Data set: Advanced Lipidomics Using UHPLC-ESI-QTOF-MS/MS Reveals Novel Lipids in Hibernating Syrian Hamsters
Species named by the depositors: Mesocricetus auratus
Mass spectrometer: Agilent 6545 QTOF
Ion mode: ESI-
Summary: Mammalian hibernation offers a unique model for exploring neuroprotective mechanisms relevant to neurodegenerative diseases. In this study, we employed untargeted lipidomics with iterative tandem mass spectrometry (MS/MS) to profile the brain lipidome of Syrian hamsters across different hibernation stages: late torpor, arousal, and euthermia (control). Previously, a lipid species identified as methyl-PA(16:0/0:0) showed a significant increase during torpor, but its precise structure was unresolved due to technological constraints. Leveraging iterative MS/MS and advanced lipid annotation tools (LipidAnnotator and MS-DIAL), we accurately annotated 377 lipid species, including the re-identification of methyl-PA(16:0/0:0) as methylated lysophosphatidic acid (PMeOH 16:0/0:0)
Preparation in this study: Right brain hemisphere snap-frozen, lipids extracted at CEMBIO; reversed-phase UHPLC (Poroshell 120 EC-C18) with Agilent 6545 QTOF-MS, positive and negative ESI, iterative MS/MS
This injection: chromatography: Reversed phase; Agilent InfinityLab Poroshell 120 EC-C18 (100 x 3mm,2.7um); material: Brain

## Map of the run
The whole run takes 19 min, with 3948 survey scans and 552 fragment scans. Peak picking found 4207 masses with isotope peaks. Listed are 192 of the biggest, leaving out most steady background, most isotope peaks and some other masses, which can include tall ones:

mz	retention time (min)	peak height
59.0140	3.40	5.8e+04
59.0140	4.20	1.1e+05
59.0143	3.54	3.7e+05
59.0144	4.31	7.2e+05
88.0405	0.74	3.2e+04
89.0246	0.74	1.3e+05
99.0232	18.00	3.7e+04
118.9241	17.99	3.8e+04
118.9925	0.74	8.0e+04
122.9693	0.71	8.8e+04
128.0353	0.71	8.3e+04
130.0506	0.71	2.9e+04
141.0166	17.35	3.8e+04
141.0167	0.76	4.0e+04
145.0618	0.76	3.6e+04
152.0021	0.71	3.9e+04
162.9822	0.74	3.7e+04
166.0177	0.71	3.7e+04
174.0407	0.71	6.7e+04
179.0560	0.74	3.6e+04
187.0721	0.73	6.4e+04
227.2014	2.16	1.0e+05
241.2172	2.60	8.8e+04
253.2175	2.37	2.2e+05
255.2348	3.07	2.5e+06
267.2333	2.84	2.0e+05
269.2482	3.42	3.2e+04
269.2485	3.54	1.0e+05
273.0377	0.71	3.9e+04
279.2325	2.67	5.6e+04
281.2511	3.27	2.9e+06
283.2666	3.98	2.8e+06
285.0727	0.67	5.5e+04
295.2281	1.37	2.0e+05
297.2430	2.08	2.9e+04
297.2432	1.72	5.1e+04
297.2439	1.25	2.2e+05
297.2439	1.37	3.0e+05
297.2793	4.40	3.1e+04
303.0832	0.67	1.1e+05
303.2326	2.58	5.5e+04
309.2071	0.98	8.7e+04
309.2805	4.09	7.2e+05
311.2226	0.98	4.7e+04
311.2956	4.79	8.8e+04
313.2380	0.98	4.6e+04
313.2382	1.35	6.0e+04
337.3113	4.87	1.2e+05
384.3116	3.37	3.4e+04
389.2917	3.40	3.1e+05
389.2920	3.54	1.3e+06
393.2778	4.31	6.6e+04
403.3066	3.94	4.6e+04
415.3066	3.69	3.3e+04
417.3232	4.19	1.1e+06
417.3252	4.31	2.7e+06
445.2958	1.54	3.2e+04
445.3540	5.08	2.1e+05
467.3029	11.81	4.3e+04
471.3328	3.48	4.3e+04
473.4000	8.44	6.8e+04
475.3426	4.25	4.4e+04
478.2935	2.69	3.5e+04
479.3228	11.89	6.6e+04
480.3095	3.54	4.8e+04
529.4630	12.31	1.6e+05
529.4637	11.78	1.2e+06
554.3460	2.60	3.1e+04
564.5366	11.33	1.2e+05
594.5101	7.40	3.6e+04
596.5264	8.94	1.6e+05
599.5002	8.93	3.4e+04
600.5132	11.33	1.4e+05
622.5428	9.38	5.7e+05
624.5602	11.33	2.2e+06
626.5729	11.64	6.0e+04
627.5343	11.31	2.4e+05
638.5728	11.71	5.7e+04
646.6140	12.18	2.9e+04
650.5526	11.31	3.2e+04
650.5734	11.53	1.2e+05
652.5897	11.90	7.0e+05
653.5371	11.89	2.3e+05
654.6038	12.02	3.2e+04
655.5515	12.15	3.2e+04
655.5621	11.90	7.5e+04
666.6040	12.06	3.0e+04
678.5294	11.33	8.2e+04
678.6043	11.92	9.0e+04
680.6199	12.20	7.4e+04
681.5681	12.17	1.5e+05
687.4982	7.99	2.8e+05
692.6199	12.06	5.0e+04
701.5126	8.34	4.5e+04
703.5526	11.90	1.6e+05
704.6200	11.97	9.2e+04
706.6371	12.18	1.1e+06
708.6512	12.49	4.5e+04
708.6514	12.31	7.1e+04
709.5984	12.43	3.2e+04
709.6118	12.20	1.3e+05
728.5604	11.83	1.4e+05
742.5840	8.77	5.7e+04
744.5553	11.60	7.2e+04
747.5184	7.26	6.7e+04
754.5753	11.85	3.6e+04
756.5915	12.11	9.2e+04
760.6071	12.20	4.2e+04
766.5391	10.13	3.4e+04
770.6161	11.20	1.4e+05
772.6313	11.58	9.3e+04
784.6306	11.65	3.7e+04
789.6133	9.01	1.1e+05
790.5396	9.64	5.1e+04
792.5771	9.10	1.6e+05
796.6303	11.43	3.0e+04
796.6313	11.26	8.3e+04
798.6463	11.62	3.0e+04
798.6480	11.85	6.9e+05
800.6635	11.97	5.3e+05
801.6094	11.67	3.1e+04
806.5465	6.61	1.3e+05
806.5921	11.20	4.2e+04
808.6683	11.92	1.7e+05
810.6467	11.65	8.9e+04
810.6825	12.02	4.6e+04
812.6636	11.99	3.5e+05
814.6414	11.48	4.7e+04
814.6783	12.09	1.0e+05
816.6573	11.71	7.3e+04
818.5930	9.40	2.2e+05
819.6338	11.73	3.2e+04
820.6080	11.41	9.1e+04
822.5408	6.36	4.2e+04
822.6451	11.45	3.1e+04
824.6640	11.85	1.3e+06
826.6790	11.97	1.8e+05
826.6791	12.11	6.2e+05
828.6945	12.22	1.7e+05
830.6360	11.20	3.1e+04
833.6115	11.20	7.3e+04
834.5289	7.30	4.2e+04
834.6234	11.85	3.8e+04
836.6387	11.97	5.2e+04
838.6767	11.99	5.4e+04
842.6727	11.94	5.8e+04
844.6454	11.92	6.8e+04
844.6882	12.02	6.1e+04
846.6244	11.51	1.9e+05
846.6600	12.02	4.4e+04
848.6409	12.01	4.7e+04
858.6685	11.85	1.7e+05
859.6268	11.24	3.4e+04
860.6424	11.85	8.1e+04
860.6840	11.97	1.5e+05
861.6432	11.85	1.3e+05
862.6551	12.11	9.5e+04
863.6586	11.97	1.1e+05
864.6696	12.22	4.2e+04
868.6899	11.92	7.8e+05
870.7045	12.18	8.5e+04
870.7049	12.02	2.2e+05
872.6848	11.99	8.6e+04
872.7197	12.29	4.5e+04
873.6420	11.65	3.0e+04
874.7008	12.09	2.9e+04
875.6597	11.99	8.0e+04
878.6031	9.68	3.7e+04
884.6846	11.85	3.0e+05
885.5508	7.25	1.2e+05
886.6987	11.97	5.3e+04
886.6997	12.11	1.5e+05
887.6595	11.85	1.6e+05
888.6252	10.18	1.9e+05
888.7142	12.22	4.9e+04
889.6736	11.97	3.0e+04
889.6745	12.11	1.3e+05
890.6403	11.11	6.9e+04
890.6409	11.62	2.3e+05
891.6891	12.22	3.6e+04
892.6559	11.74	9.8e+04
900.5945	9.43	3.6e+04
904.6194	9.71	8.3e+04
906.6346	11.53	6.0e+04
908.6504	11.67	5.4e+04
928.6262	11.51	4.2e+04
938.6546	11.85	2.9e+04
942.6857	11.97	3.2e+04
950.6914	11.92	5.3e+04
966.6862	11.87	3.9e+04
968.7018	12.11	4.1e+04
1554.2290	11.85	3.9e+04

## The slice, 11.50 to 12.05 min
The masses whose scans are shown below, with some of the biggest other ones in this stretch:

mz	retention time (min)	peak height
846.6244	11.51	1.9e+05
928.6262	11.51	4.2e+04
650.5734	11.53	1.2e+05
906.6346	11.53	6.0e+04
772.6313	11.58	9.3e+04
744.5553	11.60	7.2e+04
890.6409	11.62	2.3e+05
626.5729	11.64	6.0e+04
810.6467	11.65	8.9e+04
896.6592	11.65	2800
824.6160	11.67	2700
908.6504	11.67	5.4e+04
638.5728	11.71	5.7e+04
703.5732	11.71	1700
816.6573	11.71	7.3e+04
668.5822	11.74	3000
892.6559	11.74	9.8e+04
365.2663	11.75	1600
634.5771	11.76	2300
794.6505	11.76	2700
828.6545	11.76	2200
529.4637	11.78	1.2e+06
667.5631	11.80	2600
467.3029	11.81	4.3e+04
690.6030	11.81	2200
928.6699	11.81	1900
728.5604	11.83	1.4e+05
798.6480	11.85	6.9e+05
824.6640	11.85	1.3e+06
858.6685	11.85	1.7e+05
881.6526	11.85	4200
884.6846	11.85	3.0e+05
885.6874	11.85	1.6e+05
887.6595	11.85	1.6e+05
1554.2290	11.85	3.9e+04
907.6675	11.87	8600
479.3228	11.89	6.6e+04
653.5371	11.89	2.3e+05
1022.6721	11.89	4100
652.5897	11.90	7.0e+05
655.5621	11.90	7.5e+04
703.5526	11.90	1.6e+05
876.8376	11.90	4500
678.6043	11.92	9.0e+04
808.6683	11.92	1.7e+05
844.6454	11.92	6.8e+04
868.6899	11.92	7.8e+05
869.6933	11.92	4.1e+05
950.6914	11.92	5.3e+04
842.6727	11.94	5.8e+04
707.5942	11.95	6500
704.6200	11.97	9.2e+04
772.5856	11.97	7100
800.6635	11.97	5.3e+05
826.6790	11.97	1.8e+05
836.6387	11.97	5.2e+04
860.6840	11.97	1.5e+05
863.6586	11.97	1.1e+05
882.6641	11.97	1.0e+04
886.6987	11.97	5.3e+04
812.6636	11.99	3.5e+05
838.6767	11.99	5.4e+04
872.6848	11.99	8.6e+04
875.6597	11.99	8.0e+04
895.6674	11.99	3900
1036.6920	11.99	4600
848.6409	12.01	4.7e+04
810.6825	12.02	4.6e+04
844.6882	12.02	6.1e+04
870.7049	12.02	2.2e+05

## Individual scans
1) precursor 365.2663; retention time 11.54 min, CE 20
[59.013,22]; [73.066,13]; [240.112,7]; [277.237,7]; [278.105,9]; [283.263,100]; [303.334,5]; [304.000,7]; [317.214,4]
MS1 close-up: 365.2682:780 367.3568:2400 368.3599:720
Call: Candidate ion formulas, none certain: C22H37O4-, score 0.43. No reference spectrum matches.

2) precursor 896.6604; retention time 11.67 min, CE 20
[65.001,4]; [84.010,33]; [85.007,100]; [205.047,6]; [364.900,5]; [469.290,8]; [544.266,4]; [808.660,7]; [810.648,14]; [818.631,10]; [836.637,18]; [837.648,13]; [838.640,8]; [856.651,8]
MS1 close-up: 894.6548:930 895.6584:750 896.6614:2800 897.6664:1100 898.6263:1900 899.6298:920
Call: Mass differences fit C2H4O2 to 836.637. Formula: undetermined. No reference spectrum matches.

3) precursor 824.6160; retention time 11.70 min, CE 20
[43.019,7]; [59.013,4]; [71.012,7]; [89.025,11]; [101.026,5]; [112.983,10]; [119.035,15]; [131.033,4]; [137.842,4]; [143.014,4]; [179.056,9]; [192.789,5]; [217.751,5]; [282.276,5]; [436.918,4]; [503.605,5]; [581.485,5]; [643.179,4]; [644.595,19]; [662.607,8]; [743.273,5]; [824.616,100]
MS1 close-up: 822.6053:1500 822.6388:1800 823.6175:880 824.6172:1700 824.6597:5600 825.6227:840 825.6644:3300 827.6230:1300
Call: Formula: undetermined. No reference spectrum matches. The spectrum may be mixed.

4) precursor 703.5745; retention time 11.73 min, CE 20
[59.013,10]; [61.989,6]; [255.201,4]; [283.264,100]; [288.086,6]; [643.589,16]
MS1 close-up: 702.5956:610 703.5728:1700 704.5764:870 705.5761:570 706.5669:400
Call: Candidate ion formulas, none certain: C39H80N2O6P-, score 0.20. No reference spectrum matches.

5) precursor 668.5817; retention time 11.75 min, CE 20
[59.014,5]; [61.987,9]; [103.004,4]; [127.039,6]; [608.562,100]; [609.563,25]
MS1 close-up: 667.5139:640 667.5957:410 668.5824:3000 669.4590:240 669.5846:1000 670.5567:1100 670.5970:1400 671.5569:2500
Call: Likely the lipid Cer 38:1;O3 (C38H75NO4, [M+CH3COO]-). Confidence 0.74.
Assigned peaks: 59.014 C2H3O2- | 103.004 C3H3O4- | 127.039 C6H7O3- | 608.562 C38H74NO4-

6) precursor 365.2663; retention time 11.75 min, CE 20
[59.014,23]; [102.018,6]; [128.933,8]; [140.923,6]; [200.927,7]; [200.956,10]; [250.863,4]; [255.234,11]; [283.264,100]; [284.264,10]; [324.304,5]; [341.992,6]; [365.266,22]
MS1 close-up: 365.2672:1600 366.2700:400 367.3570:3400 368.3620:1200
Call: Candidate ion formulas, none certain: C22H37O4-, score 0.18. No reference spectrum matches.

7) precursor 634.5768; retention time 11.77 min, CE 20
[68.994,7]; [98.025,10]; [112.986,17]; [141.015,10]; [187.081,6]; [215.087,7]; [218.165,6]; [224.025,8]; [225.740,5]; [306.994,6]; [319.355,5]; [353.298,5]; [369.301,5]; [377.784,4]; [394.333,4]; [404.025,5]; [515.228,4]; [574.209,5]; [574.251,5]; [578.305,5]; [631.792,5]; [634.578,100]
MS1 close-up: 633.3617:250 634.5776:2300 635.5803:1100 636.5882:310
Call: Formula: undetermined. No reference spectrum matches.

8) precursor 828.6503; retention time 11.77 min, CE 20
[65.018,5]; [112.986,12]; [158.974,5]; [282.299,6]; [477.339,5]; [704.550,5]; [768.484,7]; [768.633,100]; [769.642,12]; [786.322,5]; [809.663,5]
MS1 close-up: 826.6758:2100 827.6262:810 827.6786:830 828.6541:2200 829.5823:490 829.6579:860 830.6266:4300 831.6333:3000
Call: Ion formula probably C47H91NO8P-. This ion alone may not settle the call.

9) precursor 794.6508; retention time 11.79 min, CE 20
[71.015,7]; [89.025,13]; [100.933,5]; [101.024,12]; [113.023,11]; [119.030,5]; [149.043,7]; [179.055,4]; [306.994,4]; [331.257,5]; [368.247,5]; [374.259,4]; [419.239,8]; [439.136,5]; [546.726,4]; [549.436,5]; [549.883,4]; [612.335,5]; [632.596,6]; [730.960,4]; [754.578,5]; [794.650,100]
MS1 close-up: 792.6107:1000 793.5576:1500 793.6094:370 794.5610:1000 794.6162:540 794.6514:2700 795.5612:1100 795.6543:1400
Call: Likely the lipid HexCer 41:2;O2 (C47H89NO8, [M-H]-).

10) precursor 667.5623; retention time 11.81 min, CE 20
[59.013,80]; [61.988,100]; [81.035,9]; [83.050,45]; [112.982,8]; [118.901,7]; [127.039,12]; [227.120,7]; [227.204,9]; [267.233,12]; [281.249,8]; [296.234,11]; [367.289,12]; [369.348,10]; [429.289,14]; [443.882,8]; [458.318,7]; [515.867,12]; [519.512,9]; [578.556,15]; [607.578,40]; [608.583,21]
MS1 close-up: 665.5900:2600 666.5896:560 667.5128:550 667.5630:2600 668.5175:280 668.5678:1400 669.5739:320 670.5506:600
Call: Candidate ion formulas, none certain: C39H75N2O6-, score 0.12. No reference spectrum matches.

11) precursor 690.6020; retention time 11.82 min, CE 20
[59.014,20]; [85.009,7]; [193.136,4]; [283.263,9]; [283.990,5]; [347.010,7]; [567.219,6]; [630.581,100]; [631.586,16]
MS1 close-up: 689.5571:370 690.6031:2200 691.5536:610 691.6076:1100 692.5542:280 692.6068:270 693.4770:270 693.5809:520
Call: Mass differences fit C2H4O2 to 630.581. Formula: undetermined. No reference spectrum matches.

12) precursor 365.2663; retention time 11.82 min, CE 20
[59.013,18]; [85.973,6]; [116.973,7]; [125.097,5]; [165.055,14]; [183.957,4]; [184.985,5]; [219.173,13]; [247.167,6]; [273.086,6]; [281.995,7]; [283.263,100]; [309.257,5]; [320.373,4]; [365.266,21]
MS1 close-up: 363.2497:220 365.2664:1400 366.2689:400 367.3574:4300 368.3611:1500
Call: Candidate ion formulas, none certain: C22H37O4-, score 0.22. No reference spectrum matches.

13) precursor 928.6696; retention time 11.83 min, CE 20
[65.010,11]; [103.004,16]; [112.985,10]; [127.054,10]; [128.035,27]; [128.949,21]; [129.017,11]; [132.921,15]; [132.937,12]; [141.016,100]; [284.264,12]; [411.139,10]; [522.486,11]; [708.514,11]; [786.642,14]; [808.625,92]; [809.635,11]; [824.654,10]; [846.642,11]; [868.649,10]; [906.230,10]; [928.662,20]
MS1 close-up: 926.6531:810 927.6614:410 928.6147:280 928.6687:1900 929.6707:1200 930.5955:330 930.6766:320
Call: Formula: undetermined. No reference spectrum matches.

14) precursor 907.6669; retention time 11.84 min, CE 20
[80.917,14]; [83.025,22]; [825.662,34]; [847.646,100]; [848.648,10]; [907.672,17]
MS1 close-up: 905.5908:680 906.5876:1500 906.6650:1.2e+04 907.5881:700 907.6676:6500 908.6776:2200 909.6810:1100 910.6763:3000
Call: Ion formula probably C49H96O12P-.

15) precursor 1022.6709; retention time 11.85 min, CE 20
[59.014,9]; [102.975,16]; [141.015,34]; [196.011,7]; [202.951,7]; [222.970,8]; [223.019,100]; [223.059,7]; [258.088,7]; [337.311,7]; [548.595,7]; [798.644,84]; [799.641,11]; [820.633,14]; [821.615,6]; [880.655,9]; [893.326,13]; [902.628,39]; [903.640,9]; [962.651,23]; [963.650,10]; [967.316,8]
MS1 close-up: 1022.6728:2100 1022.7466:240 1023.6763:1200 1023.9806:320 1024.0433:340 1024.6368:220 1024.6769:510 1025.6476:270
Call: Mass differences fit C2H4O2 to 962.651. Formula: undetermined. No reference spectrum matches.

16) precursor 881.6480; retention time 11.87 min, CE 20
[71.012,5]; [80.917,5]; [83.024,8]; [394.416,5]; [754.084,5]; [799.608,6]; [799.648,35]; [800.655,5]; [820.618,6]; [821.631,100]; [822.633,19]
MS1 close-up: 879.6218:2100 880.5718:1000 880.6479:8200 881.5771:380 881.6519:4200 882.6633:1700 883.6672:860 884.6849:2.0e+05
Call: Mass differences fit C2H4O2 to 821.631. Formula: undetermined. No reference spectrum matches.

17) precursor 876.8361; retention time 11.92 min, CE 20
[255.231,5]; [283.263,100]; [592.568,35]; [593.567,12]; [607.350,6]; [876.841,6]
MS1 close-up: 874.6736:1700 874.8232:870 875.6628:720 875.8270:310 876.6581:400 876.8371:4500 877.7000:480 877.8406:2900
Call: Ion formula probably C56H110NO5-. Confidence 0.54.
Assigned peaks: 255.231 C16H31O2- | 283.263 C18H35O2- | 592.568 C38H74NO3- | 876.841 C56H110NO5- (precursor)

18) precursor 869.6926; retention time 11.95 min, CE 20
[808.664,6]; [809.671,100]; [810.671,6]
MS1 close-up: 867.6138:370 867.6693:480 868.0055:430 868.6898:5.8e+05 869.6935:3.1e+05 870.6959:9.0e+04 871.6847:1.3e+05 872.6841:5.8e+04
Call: Ion formula probably C54H93O8-.
Assigned peaks: 809.671 C52H89O6-

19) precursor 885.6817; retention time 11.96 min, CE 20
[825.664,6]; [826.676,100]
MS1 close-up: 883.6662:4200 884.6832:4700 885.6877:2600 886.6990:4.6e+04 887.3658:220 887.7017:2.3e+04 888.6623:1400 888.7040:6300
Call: Ion formula probably C54H93O9-. Confidence 0.62.
Assigned peaks: 825.664 C52H89O7-
Possible structures (probability): Sitoindoside II, CCCCCCCCC=CCCCCCCCC(=O)OCC1OC(OC2CCC3(C)C(=CCC4C3CCC3(C)C(C(C)CCC(CC)C(C)C)CCC43)C2)C(O)C(O)C1O as [M+HCOO]-: 9% | CCCCCCCCC=CCCCCCCCC(=O)OCC1OC(OC2CCC3(C)C(=CCC4C3CCC3(C)C(C(C)CCC(C)C(C)C)CCC43)C2)C(O)C(O)C1O as [M+CH3COO]-: 4% | other: 87%

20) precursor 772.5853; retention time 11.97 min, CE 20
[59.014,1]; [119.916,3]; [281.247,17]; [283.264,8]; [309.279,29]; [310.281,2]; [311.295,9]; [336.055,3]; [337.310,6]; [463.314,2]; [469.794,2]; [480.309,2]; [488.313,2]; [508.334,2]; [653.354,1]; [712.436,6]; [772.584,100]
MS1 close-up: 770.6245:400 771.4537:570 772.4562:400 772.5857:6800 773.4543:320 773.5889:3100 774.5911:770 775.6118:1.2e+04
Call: Likely the lipid PE 38:1 (C43H84NO8P, [M-H]-). Confidence 0.74.
Assigned peaks: 59.014 C2H3O2- | 281.247 C18H33O2- | 283.264 C18H35O2- | 309.279 C20H37O2- | 311.295 C20H39O2- | 337.310 C22H41O2- | 480.309 C23H47NO7P- | 488.313 C25H47NO6P- | 508.334 C25H51NO7P- | 772.584 C43H83NO8P- (precursor)

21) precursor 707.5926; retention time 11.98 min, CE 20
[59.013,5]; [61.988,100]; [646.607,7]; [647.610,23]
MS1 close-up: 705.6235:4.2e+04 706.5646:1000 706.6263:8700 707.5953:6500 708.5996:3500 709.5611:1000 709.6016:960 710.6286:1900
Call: Candidate ion formulas, none certain: C42H79N2O6-, score 0.13. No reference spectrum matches.

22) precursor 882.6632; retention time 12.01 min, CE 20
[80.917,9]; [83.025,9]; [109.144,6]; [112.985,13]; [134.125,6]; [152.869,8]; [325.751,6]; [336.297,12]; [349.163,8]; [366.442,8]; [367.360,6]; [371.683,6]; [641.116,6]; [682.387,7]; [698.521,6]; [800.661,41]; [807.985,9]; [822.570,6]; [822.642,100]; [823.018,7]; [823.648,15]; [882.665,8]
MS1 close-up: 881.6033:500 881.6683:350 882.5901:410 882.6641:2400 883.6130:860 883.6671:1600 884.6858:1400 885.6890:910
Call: Mass differences fit C2H4O2 to 822.642. Formula: undetermined. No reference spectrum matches.

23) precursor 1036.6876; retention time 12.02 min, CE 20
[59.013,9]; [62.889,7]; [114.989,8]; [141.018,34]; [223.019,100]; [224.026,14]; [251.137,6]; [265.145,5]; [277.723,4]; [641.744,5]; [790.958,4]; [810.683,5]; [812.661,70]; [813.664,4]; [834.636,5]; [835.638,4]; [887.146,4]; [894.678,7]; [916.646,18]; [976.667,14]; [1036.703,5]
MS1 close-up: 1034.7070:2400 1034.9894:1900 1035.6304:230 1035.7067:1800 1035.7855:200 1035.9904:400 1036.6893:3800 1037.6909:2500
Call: Ion formula probably C57H99NO13P-. This ion alone may not settle the call. Confidence 0.69.
Assigned peaks: 59.013 C2H3O2- | 141.018 C6H5O4- | 265.145 C15H21O4- | 976.667 C55H95NO11P-

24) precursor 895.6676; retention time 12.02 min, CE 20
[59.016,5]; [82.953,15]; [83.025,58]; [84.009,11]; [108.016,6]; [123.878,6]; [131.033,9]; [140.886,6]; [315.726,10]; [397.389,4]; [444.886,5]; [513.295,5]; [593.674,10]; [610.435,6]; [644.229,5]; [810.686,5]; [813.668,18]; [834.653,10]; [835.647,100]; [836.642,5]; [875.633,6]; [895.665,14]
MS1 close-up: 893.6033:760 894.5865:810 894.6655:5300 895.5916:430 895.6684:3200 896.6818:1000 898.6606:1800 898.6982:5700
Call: Mass differences fit C2H4O2 to 835.647. Formula: undetermined. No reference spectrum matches.

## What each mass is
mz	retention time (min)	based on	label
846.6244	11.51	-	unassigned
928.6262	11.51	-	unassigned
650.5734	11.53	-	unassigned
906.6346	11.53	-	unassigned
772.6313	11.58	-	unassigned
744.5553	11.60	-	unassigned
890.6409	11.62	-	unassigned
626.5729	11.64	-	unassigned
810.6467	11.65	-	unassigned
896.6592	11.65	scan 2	unassigned
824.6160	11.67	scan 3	unassigned
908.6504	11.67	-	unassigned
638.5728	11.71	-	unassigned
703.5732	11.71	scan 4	unassigned
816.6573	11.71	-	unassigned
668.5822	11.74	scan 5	likely Cer 38:1;O3, C38H75NO4 [M+CH3COO]-
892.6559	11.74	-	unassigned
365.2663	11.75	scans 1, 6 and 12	unassigned
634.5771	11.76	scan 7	unassigned
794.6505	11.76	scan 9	likely HexCer 41:2;O2, C47H89NO8 [M-H]-
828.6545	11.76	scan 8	tentatively C47H91NO8P-
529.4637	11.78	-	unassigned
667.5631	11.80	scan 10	unassigned
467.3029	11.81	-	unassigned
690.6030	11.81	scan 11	unassigned
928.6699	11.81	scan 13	unassigned
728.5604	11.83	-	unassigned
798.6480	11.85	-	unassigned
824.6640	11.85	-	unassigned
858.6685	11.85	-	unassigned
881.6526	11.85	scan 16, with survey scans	probably an isotope peak of 880.6492
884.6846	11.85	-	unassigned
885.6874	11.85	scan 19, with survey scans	probably an isotope peak of 884.6846, and not the ion that its scan alone suggests
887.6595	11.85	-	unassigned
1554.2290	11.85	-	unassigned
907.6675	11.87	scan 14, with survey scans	probably an isotope peak of 906.6647, and not the ion that its scan alone suggests
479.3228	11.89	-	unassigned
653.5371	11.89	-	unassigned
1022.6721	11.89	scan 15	unassigned
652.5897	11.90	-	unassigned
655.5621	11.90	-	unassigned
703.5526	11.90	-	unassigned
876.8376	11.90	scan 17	tentatively C56H110NO5-
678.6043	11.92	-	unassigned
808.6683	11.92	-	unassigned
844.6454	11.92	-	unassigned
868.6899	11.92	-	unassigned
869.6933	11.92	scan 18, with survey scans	probably an isotope peak of 868.6899, and not the ion that its scan alone suggests
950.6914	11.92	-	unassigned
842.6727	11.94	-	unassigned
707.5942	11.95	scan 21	unassigned
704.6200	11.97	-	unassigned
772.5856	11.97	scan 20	likely PE 38:1, C43H84NO8P [M-H]-
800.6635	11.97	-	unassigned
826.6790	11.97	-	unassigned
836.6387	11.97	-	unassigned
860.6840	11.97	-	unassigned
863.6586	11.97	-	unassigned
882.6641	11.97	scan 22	unassigned
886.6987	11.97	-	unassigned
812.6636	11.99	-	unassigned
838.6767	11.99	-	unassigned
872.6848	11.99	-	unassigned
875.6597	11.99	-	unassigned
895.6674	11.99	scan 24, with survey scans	probably an isotope peak of 894.6652
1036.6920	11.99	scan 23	tentatively C57H99NO13P-
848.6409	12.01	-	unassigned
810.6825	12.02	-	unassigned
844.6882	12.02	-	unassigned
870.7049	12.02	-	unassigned